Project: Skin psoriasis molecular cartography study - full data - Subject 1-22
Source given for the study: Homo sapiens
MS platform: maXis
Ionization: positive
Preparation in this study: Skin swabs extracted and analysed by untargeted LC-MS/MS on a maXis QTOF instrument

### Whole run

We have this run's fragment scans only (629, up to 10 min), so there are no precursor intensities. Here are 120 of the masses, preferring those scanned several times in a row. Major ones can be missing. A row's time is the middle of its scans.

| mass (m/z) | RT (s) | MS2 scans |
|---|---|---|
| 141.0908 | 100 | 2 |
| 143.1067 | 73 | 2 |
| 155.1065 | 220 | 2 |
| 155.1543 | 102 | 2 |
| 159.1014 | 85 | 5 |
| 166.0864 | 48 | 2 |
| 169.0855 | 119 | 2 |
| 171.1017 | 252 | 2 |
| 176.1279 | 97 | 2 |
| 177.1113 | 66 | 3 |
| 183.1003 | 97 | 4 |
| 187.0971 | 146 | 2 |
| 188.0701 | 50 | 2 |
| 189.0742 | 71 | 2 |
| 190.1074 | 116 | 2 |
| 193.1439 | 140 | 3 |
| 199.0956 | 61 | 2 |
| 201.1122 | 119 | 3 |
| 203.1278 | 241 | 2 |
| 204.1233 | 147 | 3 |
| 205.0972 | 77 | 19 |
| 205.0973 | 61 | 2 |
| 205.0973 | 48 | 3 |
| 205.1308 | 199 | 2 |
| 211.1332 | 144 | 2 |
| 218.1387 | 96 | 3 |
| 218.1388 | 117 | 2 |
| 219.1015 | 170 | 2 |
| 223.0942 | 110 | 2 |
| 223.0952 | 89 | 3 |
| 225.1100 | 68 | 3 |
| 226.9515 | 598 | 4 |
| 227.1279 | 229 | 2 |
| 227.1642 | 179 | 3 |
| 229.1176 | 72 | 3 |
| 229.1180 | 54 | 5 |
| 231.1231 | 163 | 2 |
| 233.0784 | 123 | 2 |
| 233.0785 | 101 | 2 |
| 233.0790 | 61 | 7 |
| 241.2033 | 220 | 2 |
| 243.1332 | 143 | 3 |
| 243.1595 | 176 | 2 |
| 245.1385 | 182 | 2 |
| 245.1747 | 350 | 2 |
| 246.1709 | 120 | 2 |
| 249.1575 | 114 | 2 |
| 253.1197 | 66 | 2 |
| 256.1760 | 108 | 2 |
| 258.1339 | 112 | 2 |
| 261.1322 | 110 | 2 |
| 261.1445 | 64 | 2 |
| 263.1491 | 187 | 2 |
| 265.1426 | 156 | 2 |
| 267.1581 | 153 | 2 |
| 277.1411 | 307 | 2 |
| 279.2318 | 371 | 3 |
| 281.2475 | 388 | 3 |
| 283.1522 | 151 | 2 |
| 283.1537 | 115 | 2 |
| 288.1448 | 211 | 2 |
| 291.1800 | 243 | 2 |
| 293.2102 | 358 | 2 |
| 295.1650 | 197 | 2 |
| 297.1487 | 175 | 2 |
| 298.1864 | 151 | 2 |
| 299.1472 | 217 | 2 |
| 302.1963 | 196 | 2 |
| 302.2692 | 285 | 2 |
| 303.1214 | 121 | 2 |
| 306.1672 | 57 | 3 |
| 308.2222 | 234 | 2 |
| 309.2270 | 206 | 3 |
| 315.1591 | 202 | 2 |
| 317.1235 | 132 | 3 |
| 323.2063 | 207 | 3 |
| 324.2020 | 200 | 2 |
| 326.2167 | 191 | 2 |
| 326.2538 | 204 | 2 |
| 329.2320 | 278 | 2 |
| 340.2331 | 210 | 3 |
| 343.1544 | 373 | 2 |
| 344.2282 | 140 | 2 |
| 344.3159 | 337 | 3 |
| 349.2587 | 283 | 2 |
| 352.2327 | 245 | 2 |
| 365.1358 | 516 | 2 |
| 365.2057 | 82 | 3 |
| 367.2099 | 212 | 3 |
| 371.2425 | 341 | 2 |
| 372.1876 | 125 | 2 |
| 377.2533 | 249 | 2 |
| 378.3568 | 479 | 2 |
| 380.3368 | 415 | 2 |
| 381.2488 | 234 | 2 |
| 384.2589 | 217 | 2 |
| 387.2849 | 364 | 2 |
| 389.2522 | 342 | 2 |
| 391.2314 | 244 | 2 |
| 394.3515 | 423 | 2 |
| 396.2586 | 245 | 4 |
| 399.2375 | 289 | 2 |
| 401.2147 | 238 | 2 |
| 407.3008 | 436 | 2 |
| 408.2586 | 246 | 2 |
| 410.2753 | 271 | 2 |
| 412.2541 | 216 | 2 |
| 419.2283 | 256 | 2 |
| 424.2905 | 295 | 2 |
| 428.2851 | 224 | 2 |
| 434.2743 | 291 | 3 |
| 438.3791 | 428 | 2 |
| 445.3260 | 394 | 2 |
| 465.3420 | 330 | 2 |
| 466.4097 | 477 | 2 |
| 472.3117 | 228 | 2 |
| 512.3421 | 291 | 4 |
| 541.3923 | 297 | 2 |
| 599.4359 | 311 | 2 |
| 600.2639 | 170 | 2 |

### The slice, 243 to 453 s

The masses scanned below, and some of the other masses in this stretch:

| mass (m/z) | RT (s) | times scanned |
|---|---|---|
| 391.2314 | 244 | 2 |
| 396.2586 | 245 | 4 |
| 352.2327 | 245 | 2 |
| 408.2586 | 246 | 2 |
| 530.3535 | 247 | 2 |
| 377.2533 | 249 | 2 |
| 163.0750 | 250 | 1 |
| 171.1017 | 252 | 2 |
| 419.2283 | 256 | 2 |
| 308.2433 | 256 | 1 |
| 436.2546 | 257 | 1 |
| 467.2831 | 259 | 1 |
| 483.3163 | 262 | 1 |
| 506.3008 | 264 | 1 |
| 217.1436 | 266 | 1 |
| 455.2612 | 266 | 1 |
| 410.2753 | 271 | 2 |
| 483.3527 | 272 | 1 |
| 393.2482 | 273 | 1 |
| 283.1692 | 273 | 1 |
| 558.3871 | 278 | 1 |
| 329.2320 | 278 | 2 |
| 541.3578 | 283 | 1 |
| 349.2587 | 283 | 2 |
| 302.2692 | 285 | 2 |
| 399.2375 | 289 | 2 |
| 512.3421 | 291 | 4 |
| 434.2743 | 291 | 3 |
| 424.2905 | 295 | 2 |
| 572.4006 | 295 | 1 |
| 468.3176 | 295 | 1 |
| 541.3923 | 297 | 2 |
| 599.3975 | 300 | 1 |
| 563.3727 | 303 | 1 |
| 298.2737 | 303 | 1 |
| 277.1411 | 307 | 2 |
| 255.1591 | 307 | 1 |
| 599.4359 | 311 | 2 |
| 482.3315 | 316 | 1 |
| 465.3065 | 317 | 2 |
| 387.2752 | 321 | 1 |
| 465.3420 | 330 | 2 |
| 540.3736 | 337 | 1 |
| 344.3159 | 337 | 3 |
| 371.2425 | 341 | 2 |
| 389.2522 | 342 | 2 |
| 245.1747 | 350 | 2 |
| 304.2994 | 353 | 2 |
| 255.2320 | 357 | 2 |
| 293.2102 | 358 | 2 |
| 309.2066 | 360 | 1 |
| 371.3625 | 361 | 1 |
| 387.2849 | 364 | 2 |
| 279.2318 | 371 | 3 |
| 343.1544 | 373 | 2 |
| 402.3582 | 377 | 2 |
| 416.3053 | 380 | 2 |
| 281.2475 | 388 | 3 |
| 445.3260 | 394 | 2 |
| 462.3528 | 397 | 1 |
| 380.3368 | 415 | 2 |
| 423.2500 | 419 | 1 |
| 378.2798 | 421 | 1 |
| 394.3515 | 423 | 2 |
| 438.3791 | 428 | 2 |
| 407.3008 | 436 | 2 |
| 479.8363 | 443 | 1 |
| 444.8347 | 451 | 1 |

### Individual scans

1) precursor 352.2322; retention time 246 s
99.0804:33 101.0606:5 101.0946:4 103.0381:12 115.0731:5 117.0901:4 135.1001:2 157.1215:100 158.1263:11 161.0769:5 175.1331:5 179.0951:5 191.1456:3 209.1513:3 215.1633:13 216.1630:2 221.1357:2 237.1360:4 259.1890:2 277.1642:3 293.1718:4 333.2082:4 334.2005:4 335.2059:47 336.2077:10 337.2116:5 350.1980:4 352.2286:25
Likely formula C16H30O7 ([M+NH4]+, ion C16H34NO7+). (p = 0.96).
Peaks: 99.0804 C6H11O+ | 101.0606 C5H9O2+ | 103.0381 C4H7O3+ | 157.1215 C9H17O2+ (loss of C7H17NO5) | 175.1331 C9H19O3+ (loss of C7H15NO4) | 215.1633 C12H23O3+ (loss of C4H11NO4) | 335.2059 C16H31O7+ (loss of NH3) | 352.2286 C16H34NO7+ precursor

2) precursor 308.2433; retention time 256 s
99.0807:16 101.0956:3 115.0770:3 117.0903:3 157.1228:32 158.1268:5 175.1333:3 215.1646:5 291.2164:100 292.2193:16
Likely formula C15H30O5 ([M+NH4]+, ion C15H34NO5+). (p = 0.92).
Structure candidates for C15H30O5 [M+NH4]+, most likely first: C=CCOCC(C)OCC(C)OCC(C)OCC(C)O: 0.14 | none of these: 0.86
Peaks: 99.0807 C6H11O+ | 157.1228 C9H17O2+ | 215.1646 C12H23O3+ | 291.2164 C15H31O5+ (loss of NH3)

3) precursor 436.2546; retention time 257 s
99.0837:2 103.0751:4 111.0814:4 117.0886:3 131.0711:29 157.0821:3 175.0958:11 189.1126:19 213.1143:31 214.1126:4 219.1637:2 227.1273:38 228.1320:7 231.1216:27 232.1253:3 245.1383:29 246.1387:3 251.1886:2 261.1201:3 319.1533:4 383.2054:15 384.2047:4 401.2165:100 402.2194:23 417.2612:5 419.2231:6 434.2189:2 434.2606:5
The ion is C20H38NO9+. (p = 0.99). Likely class: Glycerolipids.
Peaks: 103.0751 C5H11O2+ | 131.0711 C6H11O3+ | 175.0958 C8H15O4+ | 189.1126 C9H17O4+ | 213.1143 C14H15NO+• | 227.1273 C12H19O4+ | 231.1216 C11H19O5+ | 245.1383 C12H21O5+ (loss of C8H17NO4) | 383.2054 C20H31O7+ (loss of 2 H2O + NH3) | 401.2165 C20H33O8+ (loss of H2O + NH3)

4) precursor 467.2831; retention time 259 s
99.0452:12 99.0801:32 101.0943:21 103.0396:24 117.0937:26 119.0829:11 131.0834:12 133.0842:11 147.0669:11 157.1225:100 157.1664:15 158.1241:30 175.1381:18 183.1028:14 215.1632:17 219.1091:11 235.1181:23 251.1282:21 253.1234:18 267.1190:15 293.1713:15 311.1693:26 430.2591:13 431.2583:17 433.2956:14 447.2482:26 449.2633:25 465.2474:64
Best ion formula, uncertain: C22H43O10+. Another ion of the same compound would help confirm this.

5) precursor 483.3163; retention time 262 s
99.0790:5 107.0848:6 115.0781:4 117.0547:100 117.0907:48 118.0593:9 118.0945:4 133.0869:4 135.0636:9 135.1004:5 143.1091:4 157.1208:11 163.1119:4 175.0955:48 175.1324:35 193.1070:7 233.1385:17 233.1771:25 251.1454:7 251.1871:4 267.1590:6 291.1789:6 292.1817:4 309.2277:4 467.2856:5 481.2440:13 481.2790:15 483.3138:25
Likely formula C23H46O10 ([M+H]+, ion C23H47O10+). (p = 0.96).
Structure candidates for C23H46O10 [M+H]+, most likely first: CC(O)COC(C)COC(C)COC(C)COC(C)COC(C)COC(C)COCC(=O)O (in silico): 0.06 | CC(CO)OCC(C)OCC(C)OCC(C)OCC(C)OCC(C)OCC(C)OCC(=O)O (in silico): 0.04 | none of these: 0.90
Peaks: 107.0848 C8H11+ | 117.0547 C5H9O3+ | 117.0907 C6H13O2+ | 135.1004 C6H15O3+ | 175.0955 C8H15O4+ | 175.1324 C9H19O3+ | 193.1070 C8H17O5+ | 233.1385 C11H21O5+ | 291.1789 C14H27O6+ (loss of C9H20O4) | 467.2856 C22H43O10+ (loss of CH4) | 483.3138 C23H47O10+ precursor

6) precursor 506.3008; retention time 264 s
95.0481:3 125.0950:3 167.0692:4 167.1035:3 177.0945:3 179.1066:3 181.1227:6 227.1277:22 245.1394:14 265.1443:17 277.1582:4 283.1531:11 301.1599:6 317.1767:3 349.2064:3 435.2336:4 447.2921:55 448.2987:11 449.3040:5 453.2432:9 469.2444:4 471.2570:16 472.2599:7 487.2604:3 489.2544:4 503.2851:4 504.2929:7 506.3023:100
Formula candidates: C30H40N3O4+, score 0.11. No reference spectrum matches.

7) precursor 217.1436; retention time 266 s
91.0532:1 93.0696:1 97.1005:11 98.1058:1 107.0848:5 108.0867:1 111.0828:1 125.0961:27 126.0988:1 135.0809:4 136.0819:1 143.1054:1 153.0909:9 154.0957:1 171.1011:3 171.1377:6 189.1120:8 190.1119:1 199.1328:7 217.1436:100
[M+H]+ of C11H20O4; best candidate, uncertain: azelaic acid monoethyl ester, CCOC(=O)CCCCCCCC(=O)O. (p = 0.53).
Structure candidates for C11H20O4 [M+H]+, most likely first: azelaic acid monoethyl ester, CCOC(=O)CCCCCCCC(=O)O: 0.53 | Undecanedioic acid, O=C(O)CCCCCCCCCC(=O)O: 0.03 | none of these: 0.44
Peaks: 97.1005 C7H13+ (loss of C4H8O4) | 107.0848 C8H11+ | 125.0961 C8H13O+ (loss of C3H8O3) | 135.0809 C9H11O+ | 153.0909 C9H13O2+ | 171.1011 C9H15O3+ (loss of C2H6O) | 171.1377 C10H19O2+ (loss of CH2O2) | 189.1120 C9H17O4+ (loss of C2H4) | 199.1328 C11H19O3+ (loss of H2O) | 217.1436 C11H21O4+ precursor

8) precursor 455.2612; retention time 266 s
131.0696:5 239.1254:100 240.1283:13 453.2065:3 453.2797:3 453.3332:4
Comes out with scan 7, and together they fit one molecule, C11H20O4, as [M+H]+ there and [2M+Na]+ here. The ion is then C22H40NaO8+.
Peaks: 131.0696 C6H11O3+ | 239.1254 C11H20NaO4+

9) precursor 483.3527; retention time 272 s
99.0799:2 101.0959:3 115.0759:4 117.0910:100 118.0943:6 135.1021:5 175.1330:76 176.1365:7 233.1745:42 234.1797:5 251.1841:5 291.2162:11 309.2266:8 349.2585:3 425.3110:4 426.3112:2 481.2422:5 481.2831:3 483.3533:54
PPG (8), CC(O)COC(C)COC(C)COC(C)COC(C)COC(C)COC(C)COC(C)CO or a close isomer (C24H50O9, [M+H]+). (p = 0.91). Likely class: Organooxygen compounds.
Structure candidates for C24H50O9 [M+H]+, most likely first: PPG (8), CC(O)COC(C)COC(C)COC(C)COC(C)COC(C)COC(C)COC(C)CO: 0.47 | CC(O)COC(C)COC(C)COC(C)COCC(C)OCC(C)OCC(C)OCC(C)O: 0.06 | OCCCOCCCOCCCOCCCOCCCOCCCOCCCOCCCO: 0.06 | none of these: 0.41
Peaks: 115.0759 C6H11O2+ | 117.0910 C6H13O2+ | 135.1021 C6H15O3+ | 175.1330 C9H19O3+ | 233.1745 C12H25O4+ | 251.1841 C12H27O5+ | 291.2162 C15H31O5+ (loss of C9H20O4) | 309.2266 C15H33O6+ (loss of C9H18O3) | 483.3533 C24H51O9+ precursor

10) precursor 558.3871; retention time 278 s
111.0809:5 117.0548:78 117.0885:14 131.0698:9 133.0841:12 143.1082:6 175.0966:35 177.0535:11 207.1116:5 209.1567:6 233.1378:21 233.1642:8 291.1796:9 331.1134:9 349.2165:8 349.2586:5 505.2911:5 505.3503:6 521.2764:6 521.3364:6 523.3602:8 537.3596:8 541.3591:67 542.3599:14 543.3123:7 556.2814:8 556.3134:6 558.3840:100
Neutral losses: NH3 to 541.3591. Fragments with one fitting formula: 117.0548 C5H9O3+. Formula candidates: C32H52N3O5+, score 0.41. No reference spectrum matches.

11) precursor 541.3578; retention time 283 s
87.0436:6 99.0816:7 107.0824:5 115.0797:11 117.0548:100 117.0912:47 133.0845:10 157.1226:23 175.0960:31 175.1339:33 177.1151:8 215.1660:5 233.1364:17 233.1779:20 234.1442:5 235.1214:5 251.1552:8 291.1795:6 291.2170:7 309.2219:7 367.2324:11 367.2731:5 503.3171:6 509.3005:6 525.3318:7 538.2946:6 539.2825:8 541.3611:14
Likely formula C26H52O11 ([M+H]+, ion C26H53O11+). (p = 0.96).
Structure candidates for C26H52O11 [M+H]+, most likely first: CC(O)COC(C)COC(C)COC(C)COC(C)COC(C)COC(C)COC(C)COCC(=O)O (in silico): 0.13 | none of these: 0.87
Peaks: 87.0436 C4H7O2+ | 117.0548 C5H9O3+ | 117.0912 C6H13O2+ | 133.0845 C6H13O3+ | 157.1226 C9H17O2+ | 175.0960 C8H15O4+ | 175.1339 C9H19O3+ | 233.1364 C11H21O5+ | 291.1795 C14H27O6+ | 291.2170 C15H31O5+ | 367.2324 C17H35O8+ (loss of C9H18O3) | 541.3611 C26H53O11+ precursor

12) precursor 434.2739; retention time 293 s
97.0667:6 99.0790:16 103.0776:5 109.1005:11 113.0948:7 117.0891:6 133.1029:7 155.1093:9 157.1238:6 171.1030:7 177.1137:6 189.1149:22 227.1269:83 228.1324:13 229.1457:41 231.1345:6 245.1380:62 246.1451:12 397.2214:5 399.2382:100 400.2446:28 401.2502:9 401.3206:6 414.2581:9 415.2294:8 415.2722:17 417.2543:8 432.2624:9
The ion is C21H40NO8+. (p = 0.94).
Peaks: 109.1005 C8H13+ | 113.0948 C7H13O+ | 189.1149 C12H15NO+• | 227.1269 C12H19O4+ | 229.1457 C15H19NO+• | 245.1380 C12H21O5+ (loss of C9H19NO3) | 399.2382 C21H35O7+ (loss of H2O + NH3) | 400.2446 C21H36O7+•

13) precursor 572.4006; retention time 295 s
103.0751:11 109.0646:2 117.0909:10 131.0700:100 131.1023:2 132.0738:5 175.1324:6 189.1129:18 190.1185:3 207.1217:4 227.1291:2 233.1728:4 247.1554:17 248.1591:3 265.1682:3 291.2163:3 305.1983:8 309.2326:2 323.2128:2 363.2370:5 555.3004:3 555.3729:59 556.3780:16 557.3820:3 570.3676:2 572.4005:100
Likely formula C27H54O11 ([M+NH4]+, ion C27H58NO11+). (p = 0.96).
Peaks: 103.0751 C5H11O2+ | 117.0909 C6H13O2+ | 131.0700 C6H11O3+ | 175.1324 C9H19O3+ | 189.1129 C9H17O4+ | 207.1217 C9H19O5+ | 233.1728 C12H25O4+ | 247.1554 C12H23O5+ | 555.3729 C27H55O11+ (loss of NH3) | 572.4005 C27H58NO11+ precursor

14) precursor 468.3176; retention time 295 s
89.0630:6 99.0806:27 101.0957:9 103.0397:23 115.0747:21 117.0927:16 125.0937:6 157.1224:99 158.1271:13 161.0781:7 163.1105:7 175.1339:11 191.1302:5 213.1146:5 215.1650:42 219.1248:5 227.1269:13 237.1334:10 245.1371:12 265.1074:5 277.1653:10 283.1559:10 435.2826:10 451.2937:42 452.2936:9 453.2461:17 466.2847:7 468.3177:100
Likely formula C22H42O9 ([M+NH4]+, ion C22H46NO9+). (p = 0.95).
Peaks: 99.0806 C6H11O+ | 101.0957 C6H13O+ | 103.0397 C4H7O3+ | 115.0747 C6H11O2+ | 157.1224 C9H17O2+ | 163.1105 C11H15O+ | 175.1339 C9H19O3+ | 215.1650 C12H23O3+ | 227.1269 C12H19O4+ | 237.1334 C10H21O6+ | 245.1371 C12H21O5+ | 277.1653 C13H25O6+ (loss of C9H21NO3) | 468.3177 C22H46NO9+ precursor

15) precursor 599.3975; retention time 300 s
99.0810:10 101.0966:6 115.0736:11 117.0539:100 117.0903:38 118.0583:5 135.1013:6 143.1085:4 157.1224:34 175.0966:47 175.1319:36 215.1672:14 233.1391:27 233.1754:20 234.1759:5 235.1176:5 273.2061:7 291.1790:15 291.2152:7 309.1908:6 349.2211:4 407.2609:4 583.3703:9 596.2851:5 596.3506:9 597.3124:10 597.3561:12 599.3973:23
Likely formula C29H58O12 ([M+H]+, ion C29H59O12+). (p = 0.94).
Structure candidates for C29H58O12 [M+H]+, most likely first: CC(O)COC(C)COC(C)COC(C)COC(C)COC(C)COC(C)COC(C)COC(C)COCC(=O)O (in silico): 0.11 | CC(CO)OCC(C)OCC(C)OCC(C)OCC(C)OCC(C)OCC(C)OCC(C)OCC(C)OCC(=O)O (in silico): 0.03 | none of these: 0.86
Peaks: 99.0810 C6H11O+ | 101.0966 C6H13O+ | 117.0539 C5H9O3+ | 117.0903 C6H13O2+ | 135.1013 C6H15O3+ | 157.1224 C9H17O2+ | 175.0966 C8H15O4+ | 175.1319 C9H19O3+ | 233.1391 C11H21O5+ | 233.1754 C12H25O4+ | 235.1176 C10H19O6+ | 273.2061 C15H29O4+ | 291.1790 C14H27O6+ | 291.2152 C15H31O5+ | 309.1908 C14H29O7+ | 349.2211 C17H33O7+ | 407.2609 C20H39O8+ (loss of C9H20O4) | 583.3703 C28H55O12+ (loss of CH4) | 599.3973 C29H59O12+ precursor

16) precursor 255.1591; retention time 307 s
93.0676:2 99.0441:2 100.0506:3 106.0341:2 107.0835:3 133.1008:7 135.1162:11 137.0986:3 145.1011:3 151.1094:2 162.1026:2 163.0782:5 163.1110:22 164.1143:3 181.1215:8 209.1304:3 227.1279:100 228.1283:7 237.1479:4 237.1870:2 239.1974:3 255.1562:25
Level 4: C14H22O4 | [M+H]+.
Peaks: 133.1008 C10H13+ (loss of C4H10O4) | 135.1162 C10H15+ (loss of C4H8O4) | 163.1110 C11H15O+ (loss of C3H8O3) | 181.1215 C11H17O2+ (loss of C3H6O2) | 227.1279 C12H19O4+ (loss of C2H4) | 237.1479 C14H21O3+ (loss of H2O) | 255.1562 C14H23O4+ precursor

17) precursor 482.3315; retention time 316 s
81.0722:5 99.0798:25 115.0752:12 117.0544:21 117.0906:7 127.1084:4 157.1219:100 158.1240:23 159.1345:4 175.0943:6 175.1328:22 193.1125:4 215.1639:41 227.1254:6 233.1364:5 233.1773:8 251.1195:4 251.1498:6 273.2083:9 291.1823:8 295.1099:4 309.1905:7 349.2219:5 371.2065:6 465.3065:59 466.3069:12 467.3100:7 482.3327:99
Likely formula C23H44O9 ([M+NH4]+, ion C23H48NO9+). (p = 0.96).
Structure candidates for C23H44O9 [M+NH4]+, most likely first: C=CCOCC(C)OCC(C)OCC(C)OCC(C)OCC(C)OCC(C)OCC(=O)O (in silico): 0.11 | none of these: 0.89
Peaks: 99.0798 C6H11O+ | 115.0752 C6H11O2+ | 117.0544 C5H9O3+ | 117.0906 C6H13O2+ | 157.1219 C9H17O2+ | 175.1328 C9H19O3+ | 215.1639 C12H23O3+ | 233.1364 C11H21O5+ | 251.1498 C11H23O6+ | 309.1905 C14H29O7+ (loss of C9H19NO2) | 349.2219 C17H33O7+ (loss of C6H15NO2) | 465.3065 C23H45O9+ (loss of NH3) | 482.3327 C23H48NO9+ precursor

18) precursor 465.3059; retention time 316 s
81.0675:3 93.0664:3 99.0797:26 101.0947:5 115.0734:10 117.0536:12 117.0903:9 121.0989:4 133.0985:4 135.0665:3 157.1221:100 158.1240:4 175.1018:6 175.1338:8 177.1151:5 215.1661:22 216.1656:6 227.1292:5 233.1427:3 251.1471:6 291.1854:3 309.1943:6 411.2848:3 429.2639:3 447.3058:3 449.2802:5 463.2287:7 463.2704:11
Appears at about the same time as scan 17, and the two masses fit one molecule, C23H44O9, as [M+NH4]+ there and [M+H]+ here. The ion is then C23H45O9+.
Peaks: 99.0797 C6H11O+ | 117.0536 C5H9O3+ | 117.0903 C6H13O2+ | 157.1221 C9H17O2+ | 175.1338 C9H19O3+ | 227.1292 C12H19O4+ | 251.1471 C11H23O6+

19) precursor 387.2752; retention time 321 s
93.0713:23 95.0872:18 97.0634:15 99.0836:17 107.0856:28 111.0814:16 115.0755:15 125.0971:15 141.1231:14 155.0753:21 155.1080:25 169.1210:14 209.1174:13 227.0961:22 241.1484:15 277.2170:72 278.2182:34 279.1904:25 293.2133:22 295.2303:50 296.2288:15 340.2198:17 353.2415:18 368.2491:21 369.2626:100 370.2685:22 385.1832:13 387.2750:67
Best ion formula, uncertain: C21H39O6+.

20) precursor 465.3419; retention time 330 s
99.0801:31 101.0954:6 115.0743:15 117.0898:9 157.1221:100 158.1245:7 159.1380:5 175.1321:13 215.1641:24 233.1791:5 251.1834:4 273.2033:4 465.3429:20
Likely formula C24H48O8 ([M+H]+, ion C24H49O8+). (p = 0.91).
Structure candidates for C24H48O8 [M+H]+, most likely first: C=CCOCC(C)OCC(C)OCC(C)OCC(C)OCC(C)OCC(C)OCC(C)O (in silico): 0.16 | CCC(C)(C)C(=O)OCC(C)OCC(C)OCC(C)OCC(C)OCC(C)OCC(C)O: 0.03 | none of these: 0.81
Peaks: 99.0801 C6H11O+ | 101.0954 C6H13O+ | 115.0743 C6H11O2+ | 117.0898 C6H13O2+ | 157.1221 C9H17O2+ | 159.1380 C9H19O2+ | 175.1321 C9H19O3+ | 215.1641 C12H23O3+ | 251.1834 C12H27O5+ | 465.3429 C24H49O8+ precursor

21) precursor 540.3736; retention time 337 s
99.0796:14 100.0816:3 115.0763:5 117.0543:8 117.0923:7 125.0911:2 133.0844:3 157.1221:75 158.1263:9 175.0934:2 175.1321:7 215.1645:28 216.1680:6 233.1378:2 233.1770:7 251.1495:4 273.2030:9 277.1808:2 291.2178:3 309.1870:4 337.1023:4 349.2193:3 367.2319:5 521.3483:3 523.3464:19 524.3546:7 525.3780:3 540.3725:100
Likely formula C26H50O10 ([M+NH4]+, ion C26H54NO10+). (p = 0.97). Likely class: Carboxylic acids and derivatives.
Peaks: 99.0796 C6H11O+ | 115.0763 C6H11O2+ | 117.0543 C5H9O3+ | 157.1221 C9H17O2+ | 175.1321 C9H19O3+ | 215.1645 C12H23O3+ | 251.1495 C11H23O6+ | 367.2319 C17H35O8+ (loss of C9H19NO2) | 523.3464 C26H51O10+ (loss of NH3) | 540.3725 C26H54NO10+ precursor

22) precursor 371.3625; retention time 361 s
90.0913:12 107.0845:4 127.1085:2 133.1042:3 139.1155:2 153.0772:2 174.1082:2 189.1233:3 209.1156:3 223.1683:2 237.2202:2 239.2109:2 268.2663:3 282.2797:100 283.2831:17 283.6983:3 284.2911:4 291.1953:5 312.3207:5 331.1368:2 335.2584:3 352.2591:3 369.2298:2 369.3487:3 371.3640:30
Fragments with one fitting formula: 90.0913 C4H12NO+. Formula candidates: C22H47N2O2+, score 0.30. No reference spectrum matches.

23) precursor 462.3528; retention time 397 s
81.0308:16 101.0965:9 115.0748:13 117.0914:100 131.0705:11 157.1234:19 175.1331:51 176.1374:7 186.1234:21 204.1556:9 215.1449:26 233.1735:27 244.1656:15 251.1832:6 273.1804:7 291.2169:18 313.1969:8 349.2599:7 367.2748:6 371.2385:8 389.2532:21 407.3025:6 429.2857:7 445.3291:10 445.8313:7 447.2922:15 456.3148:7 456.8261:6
Formula candidates: C23H48N3O6+, score 0.23. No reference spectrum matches.

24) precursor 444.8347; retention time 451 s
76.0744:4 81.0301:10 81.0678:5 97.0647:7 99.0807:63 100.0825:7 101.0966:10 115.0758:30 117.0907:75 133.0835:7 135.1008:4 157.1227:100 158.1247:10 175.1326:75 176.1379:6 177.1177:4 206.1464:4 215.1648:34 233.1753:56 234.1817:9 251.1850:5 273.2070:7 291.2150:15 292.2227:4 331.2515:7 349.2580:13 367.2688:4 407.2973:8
Fragments with one fitting formula: 157.1227 C9H17O2+, 101.0966 C6H13O+. Formula: undetermined. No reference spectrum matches.

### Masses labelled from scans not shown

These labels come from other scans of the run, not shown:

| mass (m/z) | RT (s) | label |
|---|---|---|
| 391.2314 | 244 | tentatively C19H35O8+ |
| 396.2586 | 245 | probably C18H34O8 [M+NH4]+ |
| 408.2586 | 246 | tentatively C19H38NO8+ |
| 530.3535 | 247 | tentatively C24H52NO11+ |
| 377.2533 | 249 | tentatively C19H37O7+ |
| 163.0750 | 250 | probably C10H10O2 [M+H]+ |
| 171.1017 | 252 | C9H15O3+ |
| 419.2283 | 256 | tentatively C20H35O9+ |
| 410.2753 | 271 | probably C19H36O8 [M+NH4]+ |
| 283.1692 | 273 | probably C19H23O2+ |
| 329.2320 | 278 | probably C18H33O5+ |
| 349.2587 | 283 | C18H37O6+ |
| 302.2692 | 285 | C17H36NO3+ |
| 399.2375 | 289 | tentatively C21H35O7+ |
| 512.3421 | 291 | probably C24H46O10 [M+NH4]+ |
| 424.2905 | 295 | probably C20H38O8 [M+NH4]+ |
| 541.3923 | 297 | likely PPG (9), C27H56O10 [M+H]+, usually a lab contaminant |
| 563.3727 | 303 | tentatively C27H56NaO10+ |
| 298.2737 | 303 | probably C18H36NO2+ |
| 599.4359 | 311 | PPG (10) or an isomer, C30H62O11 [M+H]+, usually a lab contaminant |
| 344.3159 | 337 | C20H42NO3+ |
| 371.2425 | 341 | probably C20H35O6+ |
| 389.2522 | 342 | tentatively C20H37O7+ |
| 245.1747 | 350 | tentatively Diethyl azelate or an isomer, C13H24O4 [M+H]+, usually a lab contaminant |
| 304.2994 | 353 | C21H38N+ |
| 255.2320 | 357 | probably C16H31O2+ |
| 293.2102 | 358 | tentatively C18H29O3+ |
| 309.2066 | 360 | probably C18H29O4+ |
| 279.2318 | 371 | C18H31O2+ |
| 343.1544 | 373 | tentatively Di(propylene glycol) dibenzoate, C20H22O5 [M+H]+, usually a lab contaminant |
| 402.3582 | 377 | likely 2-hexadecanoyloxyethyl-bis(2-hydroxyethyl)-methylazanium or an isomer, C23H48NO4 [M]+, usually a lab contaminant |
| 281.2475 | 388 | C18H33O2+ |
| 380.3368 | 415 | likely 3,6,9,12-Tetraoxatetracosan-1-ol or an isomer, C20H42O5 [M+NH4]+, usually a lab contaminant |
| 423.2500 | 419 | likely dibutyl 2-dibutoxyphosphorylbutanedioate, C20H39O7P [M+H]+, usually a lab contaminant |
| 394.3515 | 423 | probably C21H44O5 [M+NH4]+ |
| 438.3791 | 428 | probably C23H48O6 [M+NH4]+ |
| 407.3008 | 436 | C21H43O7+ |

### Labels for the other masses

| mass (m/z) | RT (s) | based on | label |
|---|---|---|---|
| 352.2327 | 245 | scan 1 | probably C16H30O7 [M+NH4]+ |
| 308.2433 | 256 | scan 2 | probably C15H30O5 [M+NH4]+ |
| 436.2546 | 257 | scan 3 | C20H38NO9+ |
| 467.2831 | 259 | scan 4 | tentatively C22H43O10+ |
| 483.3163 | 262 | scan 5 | probably C23H46O10 [M+H]+ |
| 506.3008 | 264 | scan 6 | unlabelled |
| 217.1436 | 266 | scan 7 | tentatively azelaic acid monoethyl ester, C11H20O4 [M+H]+ |
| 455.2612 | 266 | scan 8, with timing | probably [2M+Na]+ of the molecule that gives 217.1436 (tentatively azelaic acid monoethyl ester) |
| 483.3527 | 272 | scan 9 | PPG (8) or an isomer, C24H50O9 [M+H]+, usually a lab contaminant |
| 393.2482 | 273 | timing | probably [M+H]+ of the molecule that gives 410.2753 (C19H36O8) |
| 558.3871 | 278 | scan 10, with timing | probably [M+NH4]+ of the molecule that gives 541.3578 (C26H52O11) |
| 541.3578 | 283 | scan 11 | probably C26H52O11 [M+H]+ |
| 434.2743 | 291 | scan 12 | C21H40NO8+ |
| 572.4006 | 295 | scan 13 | probably C27H54O11 [M+NH4]+ |
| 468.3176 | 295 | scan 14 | probably C22H42O9 [M+NH4]+ |
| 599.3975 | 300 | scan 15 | probably C29H58O12 [M+H]+ |
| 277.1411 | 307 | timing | probably [M+Na]+ of the molecule that gives 255.1591 (C14H22O4) |
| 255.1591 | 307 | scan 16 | probably C14H22O4 [M+H]+ |
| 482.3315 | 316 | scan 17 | probably C23H44O9 [M+NH4]+ |
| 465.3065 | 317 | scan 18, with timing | probably [M+H]+ of the molecule that gives 482.3315 (C23H44O9) |
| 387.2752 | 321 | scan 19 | tentatively C21H39O6+ |
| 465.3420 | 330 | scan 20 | probably C24H48O8 [M+H]+ |
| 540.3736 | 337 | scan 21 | probably C26H50O10 [M+NH4]+ |
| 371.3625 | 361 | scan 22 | unlabelled |
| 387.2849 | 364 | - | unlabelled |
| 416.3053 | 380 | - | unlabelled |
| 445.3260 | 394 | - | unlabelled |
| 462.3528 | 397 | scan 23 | unlabelled |
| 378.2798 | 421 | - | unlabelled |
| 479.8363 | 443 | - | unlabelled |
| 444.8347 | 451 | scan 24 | unlabelled |

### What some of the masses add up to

- At 266 s, 2 masses probably come from one molecule, tentatively azelaic acid monoethyl ester (C11H20O4): 217.1436 [M+H]+ and 455.2612 [2M+Na]+.
- At 271 s, 2 masses probably come from one molecule, C19H36O8: 410.2753 [M+NH4]+ and 393.2482 [M+H]+.
- At 283 s, 2 masses probably come from one molecule, C26H52O11: 541.3578 [M+H]+ and 558.3871 [M+NH4]+.
- At 307 s, 2 masses probably come from one molecule, C14H22O4: 255.1591 [M+H]+ and 277.1411 [M+Na]+.
- At 316 s, 2 masses probably come from one molecule, C23H44O9: 482.3315 [M+NH4]+ and 465.3065 [M+H]+.